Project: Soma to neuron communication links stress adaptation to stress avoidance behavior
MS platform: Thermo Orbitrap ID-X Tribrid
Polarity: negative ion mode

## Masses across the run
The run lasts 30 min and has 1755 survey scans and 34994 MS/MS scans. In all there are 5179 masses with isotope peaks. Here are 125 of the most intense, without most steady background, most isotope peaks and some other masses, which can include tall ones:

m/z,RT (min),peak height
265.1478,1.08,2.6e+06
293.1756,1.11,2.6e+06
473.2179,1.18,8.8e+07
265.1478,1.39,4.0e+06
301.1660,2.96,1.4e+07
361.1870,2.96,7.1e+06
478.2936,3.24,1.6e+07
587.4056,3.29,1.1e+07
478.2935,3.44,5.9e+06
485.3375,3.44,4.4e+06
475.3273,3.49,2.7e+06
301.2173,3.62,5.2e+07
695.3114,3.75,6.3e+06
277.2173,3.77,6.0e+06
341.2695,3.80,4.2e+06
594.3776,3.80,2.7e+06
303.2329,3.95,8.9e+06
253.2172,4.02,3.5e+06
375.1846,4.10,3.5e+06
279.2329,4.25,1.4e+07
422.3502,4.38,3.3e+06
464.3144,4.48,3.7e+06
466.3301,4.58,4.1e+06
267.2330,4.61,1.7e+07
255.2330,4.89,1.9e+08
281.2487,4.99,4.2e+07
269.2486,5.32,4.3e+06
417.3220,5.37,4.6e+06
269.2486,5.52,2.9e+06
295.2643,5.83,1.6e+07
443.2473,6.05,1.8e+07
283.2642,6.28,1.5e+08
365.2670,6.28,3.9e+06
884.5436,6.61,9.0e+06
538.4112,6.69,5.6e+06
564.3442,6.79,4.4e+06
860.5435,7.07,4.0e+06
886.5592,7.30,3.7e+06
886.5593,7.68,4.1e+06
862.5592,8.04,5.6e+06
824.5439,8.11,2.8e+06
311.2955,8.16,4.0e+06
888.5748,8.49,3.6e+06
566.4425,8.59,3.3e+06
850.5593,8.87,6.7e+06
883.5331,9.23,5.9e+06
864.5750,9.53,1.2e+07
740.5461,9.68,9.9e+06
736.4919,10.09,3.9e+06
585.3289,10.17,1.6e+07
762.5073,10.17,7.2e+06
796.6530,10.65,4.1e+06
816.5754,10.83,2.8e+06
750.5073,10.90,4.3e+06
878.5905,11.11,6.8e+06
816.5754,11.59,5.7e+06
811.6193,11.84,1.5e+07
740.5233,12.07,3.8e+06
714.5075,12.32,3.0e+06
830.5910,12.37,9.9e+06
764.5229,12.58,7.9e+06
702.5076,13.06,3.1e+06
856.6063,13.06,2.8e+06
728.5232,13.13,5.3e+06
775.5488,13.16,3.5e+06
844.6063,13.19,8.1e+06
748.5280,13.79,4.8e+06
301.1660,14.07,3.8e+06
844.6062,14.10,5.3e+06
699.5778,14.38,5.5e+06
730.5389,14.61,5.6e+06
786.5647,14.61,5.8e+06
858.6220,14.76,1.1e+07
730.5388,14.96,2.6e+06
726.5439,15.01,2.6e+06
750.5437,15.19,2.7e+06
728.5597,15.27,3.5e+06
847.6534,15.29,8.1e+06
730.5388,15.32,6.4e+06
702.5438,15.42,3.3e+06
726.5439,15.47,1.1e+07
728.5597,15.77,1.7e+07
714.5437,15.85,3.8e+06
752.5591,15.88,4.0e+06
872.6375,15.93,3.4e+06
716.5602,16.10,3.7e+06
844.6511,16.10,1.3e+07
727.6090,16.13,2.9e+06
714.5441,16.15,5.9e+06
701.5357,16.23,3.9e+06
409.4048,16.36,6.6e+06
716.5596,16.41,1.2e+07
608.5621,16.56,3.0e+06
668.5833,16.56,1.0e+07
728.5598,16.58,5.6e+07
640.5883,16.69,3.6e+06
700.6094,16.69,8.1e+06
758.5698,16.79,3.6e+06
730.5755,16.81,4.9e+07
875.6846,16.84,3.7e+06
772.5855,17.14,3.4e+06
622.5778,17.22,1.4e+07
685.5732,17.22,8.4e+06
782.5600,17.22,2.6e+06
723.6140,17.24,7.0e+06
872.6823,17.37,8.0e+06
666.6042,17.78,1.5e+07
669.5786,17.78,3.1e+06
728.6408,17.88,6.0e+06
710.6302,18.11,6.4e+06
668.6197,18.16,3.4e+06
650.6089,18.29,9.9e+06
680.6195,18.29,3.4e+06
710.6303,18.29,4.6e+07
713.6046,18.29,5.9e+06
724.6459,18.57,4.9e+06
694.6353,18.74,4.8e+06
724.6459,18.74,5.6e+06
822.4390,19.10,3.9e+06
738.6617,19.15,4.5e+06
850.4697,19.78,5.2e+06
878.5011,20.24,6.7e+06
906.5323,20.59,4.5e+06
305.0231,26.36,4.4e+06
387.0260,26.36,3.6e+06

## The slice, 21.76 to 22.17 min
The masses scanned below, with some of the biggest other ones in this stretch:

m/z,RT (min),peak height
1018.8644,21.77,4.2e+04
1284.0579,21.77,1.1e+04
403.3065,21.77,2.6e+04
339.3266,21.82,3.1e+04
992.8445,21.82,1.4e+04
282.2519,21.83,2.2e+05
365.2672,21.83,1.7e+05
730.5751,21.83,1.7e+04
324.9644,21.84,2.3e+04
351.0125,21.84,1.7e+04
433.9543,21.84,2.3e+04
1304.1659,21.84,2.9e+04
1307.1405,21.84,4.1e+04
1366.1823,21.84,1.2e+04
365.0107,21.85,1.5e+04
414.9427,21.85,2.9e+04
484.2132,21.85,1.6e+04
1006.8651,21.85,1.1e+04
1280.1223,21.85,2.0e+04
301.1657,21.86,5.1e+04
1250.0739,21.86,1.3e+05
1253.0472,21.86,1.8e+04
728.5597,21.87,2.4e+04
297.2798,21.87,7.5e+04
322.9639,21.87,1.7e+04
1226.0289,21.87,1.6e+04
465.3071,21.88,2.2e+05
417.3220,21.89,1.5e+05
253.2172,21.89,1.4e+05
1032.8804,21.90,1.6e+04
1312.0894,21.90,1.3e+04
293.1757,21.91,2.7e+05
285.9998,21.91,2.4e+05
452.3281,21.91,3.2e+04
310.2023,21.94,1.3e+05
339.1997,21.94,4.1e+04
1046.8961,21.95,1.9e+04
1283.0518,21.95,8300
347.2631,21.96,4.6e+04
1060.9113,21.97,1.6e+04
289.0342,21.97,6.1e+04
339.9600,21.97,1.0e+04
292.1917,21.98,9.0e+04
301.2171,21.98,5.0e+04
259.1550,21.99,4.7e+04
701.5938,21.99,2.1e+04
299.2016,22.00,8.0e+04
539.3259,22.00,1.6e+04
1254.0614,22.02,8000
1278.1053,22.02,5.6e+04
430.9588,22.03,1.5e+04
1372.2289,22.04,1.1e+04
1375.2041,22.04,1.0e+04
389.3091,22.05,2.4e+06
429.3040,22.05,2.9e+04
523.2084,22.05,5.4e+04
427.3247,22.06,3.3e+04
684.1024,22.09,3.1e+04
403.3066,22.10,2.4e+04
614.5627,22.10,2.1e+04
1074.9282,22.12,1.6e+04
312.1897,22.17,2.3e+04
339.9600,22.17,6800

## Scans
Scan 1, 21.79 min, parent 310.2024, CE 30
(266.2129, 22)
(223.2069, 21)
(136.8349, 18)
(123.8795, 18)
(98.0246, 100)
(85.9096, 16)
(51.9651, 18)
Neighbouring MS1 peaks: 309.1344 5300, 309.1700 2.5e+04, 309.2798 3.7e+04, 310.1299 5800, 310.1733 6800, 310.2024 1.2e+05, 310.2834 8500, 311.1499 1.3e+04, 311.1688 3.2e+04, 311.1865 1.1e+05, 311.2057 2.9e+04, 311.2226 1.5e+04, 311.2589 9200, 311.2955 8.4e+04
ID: C17H28NO4-; most likely C17H29NO4 as [M-H]-. No structure assigned. Confidence 0.92.
Assigned peaks: 98.0246 = C4H4NO2- | 223.2069 = C15H27O- (loss of C2HNO3) | 266.2129 = C16H28NO2- (loss of CO2)

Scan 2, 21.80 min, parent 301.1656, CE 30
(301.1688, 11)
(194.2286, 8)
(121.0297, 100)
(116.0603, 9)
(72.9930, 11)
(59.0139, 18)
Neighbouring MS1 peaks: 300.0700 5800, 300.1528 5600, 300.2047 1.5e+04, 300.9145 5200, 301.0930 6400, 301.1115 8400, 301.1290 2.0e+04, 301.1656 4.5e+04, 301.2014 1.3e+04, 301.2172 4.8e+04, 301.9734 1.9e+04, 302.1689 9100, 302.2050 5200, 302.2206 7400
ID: The ion is C15H25O6-. Confidence 0.96.
Assigned peaks: 59.0139 = C2H3O2- | 72.9930 = C2HO3- | 121.0297 = C7H5O2- | 301.1688 = C15H25O6- precursor

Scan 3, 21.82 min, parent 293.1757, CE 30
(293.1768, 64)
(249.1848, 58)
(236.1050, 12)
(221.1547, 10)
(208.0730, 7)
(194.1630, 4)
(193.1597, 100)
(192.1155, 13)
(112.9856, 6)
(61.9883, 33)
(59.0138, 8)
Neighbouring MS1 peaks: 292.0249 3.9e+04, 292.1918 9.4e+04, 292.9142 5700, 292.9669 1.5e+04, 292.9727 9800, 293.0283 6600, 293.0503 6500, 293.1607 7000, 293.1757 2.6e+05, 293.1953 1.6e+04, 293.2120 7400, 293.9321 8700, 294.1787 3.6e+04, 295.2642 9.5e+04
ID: The ion is C17H25O4-. Confidence 0.99.
Assigned peaks: 59.0138 = C2H3O2- | 192.1155 = C12H16O2-• | 193.1597 = C13H21O- (loss of C4H4O3) | 221.1547 = C14H21O2- (loss of C3H4O2) | 236.1050 = C13H16O4-• | 293.1768 = C17H25O4- precursor

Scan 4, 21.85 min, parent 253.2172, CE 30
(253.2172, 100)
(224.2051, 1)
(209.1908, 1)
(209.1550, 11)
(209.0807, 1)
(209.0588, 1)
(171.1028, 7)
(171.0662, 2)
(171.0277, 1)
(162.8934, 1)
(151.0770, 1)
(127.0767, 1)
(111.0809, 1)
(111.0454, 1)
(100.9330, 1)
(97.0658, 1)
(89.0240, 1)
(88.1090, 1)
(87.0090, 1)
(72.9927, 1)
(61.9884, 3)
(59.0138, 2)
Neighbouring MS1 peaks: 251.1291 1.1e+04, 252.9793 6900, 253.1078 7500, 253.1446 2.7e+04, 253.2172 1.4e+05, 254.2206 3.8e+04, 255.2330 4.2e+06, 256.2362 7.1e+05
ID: The ion is C16H29O2-. Confidence 0.97. Class: Fatty Acyls.
Assigned peaks: 59.0138 = C2H3O2- (loss of C14H26) | 97.0658 = C6H9O- (loss of C10H20O) | 111.0454 = C6H7O2- (loss of C10H22) | 111.0809 = C7H11O- (loss of C9H18O) | 127.0767 = C7H11O2- (loss of C9H18) | 209.1550 = C13H21O2- (loss of C3H8) | 209.1908 = C14H25O- (loss of C2H4O) | 253.2172 = C16H29O2- precursor

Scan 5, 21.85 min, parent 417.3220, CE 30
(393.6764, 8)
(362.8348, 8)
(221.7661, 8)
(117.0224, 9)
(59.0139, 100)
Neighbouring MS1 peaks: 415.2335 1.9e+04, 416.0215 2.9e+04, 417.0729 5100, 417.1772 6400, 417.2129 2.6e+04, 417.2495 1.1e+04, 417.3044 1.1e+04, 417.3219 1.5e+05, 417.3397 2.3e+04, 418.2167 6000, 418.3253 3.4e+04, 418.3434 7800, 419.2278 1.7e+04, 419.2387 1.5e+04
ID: The ion is C23H45O6-. Confidence 0.90.
Assigned peaks: 59.0139 = C2H3O2-

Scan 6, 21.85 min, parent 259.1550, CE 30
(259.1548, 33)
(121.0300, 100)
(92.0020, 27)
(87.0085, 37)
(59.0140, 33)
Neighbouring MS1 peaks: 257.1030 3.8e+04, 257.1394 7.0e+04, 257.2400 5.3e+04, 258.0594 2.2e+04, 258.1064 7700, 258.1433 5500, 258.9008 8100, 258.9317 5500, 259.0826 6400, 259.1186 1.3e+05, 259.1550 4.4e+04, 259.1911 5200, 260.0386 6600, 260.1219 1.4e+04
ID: The ion is C13H23O5-. Confidence 0.99.
Assigned peaks: 59.0140 = C2H3O2- | 87.0085 = C3H3O3- (loss of C10H20O2) | 121.0300 = C7H5O2- | 259.1548 = C13H23O5- precursor

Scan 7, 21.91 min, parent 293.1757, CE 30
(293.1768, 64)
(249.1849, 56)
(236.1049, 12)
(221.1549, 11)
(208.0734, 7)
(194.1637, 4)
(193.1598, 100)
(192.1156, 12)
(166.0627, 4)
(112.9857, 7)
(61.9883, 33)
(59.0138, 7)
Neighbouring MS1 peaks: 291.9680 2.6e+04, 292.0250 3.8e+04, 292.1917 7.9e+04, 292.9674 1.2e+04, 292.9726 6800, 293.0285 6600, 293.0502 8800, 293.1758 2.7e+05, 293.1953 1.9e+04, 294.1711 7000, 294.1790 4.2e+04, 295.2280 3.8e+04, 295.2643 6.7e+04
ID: The ion is C17H25O4-. Confidence 0.99.
Assigned peaks: 59.0138 = C2H3O2- | 192.1156 = C12H16O2-• | 193.1598 = C13H21O- (loss of C4H4O3) | 221.1549 = C14H21O2- (loss of C3H4O2) | 236.1049 = C13H16O4-• | 293.1768 = C17H25O4- precursor

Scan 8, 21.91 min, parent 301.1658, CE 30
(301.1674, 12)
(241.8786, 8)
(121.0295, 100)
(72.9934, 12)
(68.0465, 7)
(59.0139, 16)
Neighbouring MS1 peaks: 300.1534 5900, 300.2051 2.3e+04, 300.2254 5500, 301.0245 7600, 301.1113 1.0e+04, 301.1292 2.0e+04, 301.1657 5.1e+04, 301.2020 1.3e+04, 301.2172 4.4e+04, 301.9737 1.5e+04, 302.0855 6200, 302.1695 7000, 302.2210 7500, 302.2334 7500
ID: The ion is C15H25O6-. Confidence 0.96.
Assigned peaks: 59.0139 = C2H3O2- | 72.9934 = C2HO3- | 121.0295 = C7H5O2- | 301.1674 = C15H25O6- precursor

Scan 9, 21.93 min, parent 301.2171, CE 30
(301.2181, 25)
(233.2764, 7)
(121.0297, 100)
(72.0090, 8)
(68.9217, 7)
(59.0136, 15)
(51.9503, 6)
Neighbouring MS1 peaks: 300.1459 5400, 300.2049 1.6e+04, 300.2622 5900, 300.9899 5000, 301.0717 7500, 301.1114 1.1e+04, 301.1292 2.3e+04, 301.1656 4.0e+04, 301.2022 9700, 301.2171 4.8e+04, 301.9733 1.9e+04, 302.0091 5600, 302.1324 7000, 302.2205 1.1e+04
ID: The ion is C20H29O2-. Confidence 0.99.
Assigned peaks: 59.0136 = C2H3O2- | 121.0297 = C7H5O2- (loss of C13H24) | 301.2181 = C20H29O2- precursor

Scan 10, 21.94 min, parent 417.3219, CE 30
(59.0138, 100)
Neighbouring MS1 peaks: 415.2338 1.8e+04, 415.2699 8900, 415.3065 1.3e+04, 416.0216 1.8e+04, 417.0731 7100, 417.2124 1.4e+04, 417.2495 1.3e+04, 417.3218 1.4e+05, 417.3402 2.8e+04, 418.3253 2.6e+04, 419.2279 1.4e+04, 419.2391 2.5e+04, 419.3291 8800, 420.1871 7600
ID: The ion is C23H45O6-. Confidence 0.97.
Assigned peaks: 59.0138 = C2H3O2-

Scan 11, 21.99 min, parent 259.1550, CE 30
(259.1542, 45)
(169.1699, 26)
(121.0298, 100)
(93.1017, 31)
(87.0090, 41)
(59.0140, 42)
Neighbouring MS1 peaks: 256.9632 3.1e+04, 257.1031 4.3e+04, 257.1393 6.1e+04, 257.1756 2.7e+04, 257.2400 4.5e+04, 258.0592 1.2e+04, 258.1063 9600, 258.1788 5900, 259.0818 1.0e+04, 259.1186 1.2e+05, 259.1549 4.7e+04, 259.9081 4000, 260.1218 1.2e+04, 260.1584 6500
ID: The ion is C13H23O5-. Confidence 0.95.
Assigned peaks: 59.0140 = C2H3O2- | 87.0090 = C3H3O3- (loss of C10H20O2) | 121.0298 = C7H5O2- | 259.1542 = C13H23O5- precursor

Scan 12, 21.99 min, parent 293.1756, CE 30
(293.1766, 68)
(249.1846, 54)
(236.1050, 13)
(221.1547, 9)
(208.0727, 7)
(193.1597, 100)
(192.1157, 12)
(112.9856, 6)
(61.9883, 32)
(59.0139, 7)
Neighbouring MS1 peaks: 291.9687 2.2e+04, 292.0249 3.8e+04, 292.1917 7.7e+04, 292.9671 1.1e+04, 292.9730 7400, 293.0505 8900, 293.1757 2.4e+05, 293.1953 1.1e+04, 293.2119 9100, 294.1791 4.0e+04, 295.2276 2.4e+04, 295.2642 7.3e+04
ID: The ion is C17H25O4-. This scan alone may not settle the call. Confidence 0.93.
Assigned peaks: 59.0139 = C2H3O2- | 192.1157 = C12H16O2-• | 193.1597 = C13H21O- (loss of C4H4O3) | 221.1547 = C14H21O2- (loss of C3H4O2) | 236.1050 = C13H16O4-• | 293.1766 = C17H25O4- precursor

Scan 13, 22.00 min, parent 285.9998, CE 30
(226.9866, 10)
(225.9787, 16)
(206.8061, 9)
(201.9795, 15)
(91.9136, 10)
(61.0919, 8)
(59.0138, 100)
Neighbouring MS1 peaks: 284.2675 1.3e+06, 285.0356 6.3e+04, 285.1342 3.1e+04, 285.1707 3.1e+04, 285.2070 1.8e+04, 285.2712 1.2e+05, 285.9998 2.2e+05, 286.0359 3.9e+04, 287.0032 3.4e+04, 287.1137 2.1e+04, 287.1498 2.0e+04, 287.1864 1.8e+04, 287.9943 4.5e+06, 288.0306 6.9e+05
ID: Precursor loses C2H4O2 to 225.9787. Tentative formulas, best first: C14H8NO2S2- 0.69. If right, neutral C14H9NO2S2, [M-H]-. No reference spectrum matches.

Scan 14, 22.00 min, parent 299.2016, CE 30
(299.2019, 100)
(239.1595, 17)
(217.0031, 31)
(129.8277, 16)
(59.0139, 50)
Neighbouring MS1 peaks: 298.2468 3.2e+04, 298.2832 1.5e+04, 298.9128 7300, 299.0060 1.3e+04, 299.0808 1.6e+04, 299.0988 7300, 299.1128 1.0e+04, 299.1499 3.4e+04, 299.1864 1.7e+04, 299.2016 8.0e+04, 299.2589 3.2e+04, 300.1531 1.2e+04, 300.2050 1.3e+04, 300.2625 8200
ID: Tentative composition C20H27O2-. This scan alone may not settle the call. The spectrum may be mixed.

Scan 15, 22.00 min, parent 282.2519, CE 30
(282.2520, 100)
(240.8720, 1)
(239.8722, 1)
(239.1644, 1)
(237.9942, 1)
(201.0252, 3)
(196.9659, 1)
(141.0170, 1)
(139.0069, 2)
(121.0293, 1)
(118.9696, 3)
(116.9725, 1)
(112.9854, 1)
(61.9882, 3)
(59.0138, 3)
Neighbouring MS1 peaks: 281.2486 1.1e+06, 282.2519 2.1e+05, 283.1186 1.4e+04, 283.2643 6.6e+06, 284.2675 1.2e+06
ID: Tentative composition C18H33O2-. What was isolated is the M+1 isotope of that ion.

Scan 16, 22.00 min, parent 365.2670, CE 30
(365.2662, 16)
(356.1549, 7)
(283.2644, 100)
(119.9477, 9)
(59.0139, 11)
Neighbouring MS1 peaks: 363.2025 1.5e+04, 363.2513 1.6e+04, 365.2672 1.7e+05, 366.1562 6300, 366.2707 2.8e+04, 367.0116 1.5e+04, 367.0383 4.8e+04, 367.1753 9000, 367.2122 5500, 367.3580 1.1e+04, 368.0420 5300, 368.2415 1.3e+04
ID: Tentative composition C20H38NaO4-. This ion alone may not settle the call. Confidence 0.78.
Assigned peaks: 59.0139 = C2H3O2- | 283.2644 = C18H35O2- (loss of C2H3NaO2) | 365.2662 = C20H38NaO4- precursor

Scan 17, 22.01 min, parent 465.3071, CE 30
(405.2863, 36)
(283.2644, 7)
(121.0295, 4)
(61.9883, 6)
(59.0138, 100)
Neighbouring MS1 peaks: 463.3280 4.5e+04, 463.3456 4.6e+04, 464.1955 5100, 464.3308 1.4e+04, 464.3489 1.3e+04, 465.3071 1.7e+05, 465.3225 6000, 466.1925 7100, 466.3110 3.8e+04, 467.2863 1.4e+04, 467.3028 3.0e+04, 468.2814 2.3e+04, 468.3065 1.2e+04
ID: Precursor loses C2H4O2 to 405.2863. Tentative formulas, best first: C23H45O9- 0.76; C24H49O4S2- 0.15. Assuming C23H45O9-: peaks explained: 405.2863 C21H41O7-, 283.2644 C18H35O2-, 121.0295 C7H5O2-, 59.0138 C2H3O2-. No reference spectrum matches.

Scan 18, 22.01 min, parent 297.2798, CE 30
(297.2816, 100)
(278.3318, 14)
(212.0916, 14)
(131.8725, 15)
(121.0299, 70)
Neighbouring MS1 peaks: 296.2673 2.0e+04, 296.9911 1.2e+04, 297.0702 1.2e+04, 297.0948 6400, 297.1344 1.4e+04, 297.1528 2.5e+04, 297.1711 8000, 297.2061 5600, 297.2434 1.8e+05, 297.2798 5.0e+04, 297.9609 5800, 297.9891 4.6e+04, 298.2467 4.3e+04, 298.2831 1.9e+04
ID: Tentative composition C19H37O2-. The spectrum may be mixed.

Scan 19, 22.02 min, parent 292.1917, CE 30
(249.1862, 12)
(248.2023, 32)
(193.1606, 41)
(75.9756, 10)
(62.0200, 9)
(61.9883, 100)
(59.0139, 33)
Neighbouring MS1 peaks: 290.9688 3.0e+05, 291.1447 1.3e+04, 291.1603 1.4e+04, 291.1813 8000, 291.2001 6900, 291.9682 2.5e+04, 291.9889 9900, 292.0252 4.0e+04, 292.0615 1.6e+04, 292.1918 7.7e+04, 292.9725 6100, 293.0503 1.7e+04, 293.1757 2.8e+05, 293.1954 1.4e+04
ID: Tentative composition C17H26NO3-. This ion alone may not settle the call. Confidence 0.89. The spectrum may be mixed.
Assigned peaks: 59.0139 = C2H3O2- | 193.1606 = C13H21O- (loss of C4H5NO2) | 248.2023 = C16H26NO- (loss of CO2) | 249.1862 = C16H25O2- (loss of HNCO)

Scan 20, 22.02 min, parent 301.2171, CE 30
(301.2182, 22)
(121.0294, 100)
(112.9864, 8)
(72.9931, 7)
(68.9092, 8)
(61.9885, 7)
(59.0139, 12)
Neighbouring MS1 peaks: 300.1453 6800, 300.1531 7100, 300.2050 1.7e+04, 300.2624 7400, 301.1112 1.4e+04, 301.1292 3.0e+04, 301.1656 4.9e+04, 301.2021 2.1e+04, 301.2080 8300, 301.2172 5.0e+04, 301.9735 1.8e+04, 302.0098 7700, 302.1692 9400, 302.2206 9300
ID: C20H29O2-; most likely C20H30O2 as [M-H]-. No structure assigned. Confidence 0.93.
Assigned peaks: 59.0139 = C2H3O2- | 121.0294 = C7H5O2- (loss of C13H24) | 301.2182 = C20H29O2- precursor

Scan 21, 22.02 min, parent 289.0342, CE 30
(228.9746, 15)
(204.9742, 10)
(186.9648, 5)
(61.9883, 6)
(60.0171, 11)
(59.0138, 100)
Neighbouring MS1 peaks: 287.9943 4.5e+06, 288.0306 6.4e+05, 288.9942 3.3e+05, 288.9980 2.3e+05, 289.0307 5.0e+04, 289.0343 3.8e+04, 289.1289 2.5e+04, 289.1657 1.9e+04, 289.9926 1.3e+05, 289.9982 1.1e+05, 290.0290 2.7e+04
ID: Tentative formulas, best first: C9H10ClN4O5- 0.09. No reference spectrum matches. The spectrum may be mixed.

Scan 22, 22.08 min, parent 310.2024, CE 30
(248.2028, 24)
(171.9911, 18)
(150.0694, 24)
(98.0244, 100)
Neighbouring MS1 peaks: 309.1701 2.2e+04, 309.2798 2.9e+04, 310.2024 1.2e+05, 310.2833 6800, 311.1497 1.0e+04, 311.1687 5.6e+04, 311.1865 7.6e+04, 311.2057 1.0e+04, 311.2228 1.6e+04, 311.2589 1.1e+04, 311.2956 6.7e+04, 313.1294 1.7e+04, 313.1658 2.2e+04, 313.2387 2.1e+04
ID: C17H28NO4-; most likely C17H29NO4 as [M-H]-. No structure assigned. This scan alone may not settle the call. Confidence 0.89.
Assigned peaks: 98.0244 = C4H4NO2- | 150.0694 = C9H10O2-• | 248.2028 = C16H26NO- (loss of CH2O3)

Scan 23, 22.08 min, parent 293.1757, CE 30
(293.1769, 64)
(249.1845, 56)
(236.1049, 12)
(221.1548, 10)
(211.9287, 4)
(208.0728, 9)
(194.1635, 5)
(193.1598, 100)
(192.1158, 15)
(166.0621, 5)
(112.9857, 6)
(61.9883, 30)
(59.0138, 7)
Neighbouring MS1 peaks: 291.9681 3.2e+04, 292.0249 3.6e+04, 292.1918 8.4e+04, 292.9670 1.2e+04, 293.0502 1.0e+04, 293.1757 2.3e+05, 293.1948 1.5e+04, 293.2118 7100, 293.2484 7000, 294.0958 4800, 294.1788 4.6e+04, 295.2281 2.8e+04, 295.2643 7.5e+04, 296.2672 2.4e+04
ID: The ion is C17H25O4-. This scan alone may not settle the call. Confidence 0.93.
Assigned peaks: 59.0138 = C2H3O2- | 192.1158 = C12H16O2-• | 193.1598 = C13H21O- (loss of C4H4O3) | 221.1548 = C14H21O2- (loss of C3H4O2) | 236.1049 = C13H16O4-• | 293.1769 = C17H25O4- precursor

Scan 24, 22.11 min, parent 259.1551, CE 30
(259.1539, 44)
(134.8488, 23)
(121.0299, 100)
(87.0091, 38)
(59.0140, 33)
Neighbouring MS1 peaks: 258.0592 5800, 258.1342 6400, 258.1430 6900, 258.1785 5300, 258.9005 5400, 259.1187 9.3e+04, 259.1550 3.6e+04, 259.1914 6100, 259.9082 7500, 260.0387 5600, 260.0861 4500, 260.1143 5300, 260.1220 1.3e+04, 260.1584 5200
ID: The ion is C13H23O5-. Confidence 0.99.
Assigned peaks: 59.0140 = C2H3O2- | 87.0091 = C3H3O3- (loss of C10H20O2) | 121.0299 = C7H5O2- | 259.1539 = C13H23O5- precursor

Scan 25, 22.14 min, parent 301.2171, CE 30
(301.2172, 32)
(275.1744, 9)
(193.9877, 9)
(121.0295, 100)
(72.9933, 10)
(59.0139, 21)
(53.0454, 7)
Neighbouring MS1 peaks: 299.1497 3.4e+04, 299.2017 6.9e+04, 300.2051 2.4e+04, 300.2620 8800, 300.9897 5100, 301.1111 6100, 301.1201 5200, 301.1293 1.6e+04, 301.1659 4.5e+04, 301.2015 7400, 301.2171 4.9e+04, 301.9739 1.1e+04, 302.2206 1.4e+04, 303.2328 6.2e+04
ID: C20H29O2-; most likely C20H30O2 as [M-H]-. No structure assigned. Confidence 0.93.
Assigned peaks: 59.0139 = C2H3O2- | 121.0295 = C7H5O2- (loss of C13H24) | 301.2172 = C20H29O2- precursor

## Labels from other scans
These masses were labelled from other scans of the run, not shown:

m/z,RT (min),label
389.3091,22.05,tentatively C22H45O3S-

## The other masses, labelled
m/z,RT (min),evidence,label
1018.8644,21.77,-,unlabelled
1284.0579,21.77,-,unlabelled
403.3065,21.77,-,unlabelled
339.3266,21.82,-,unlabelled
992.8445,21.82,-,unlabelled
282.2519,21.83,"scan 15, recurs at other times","perhaps an isotope peak of C18H33O2- (perhaps background, or a peak's tail)"
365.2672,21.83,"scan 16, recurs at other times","tentatively C20H38NaO4- (perhaps background, or a peak's tail)"
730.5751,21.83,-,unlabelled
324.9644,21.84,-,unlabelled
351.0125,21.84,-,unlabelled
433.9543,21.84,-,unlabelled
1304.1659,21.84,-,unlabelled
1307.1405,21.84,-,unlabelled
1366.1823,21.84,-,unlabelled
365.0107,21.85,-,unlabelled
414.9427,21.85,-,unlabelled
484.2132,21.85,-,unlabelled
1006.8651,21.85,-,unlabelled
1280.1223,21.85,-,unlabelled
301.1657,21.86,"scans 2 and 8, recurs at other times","C15H25O6- (perhaps background, or a peak's tail)"
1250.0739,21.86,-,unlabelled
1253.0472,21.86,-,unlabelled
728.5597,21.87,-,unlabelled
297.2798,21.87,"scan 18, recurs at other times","tentatively C19H37O2- (the spectrum may be mixed) (perhaps background, or a peak's tail)"
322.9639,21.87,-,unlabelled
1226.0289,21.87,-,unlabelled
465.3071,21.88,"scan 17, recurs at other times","unlabelled (perhaps background, or a peak's tail)"
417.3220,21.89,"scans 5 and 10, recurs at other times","C23H45O6- (perhaps background, or a peak's tail)"
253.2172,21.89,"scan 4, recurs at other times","C16H29O2- (perhaps background, or a peak's tail)"
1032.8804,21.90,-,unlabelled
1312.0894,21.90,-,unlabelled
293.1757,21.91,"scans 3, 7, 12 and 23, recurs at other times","C17H25O4- (perhaps background, or a peak's tail)"
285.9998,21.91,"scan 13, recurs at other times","unlabelled (perhaps background, or a peak's tail)"
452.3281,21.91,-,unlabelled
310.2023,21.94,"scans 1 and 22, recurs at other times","probably C17H29NO4 [M-H]- (perhaps background, or a peak's tail)"
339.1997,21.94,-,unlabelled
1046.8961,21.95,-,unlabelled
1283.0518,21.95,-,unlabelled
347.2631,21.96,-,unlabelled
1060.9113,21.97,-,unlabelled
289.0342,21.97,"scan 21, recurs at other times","unlabelled (perhaps background, or a peak's tail)"
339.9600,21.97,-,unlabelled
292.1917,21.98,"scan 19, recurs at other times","tentatively C17H26NO3- (the spectrum may be mixed) (perhaps background, or a peak's tail)"
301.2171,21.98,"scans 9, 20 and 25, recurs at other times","probably C20H30O2 [M-H]- (perhaps background, or a peak's tail)"
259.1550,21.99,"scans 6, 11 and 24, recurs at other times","C13H23O5- (perhaps background, or a peak's tail)"
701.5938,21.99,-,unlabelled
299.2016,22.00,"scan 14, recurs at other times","tentatively C20H27O2- (the spectrum may be mixed) (perhaps background, or a peak's tail)"
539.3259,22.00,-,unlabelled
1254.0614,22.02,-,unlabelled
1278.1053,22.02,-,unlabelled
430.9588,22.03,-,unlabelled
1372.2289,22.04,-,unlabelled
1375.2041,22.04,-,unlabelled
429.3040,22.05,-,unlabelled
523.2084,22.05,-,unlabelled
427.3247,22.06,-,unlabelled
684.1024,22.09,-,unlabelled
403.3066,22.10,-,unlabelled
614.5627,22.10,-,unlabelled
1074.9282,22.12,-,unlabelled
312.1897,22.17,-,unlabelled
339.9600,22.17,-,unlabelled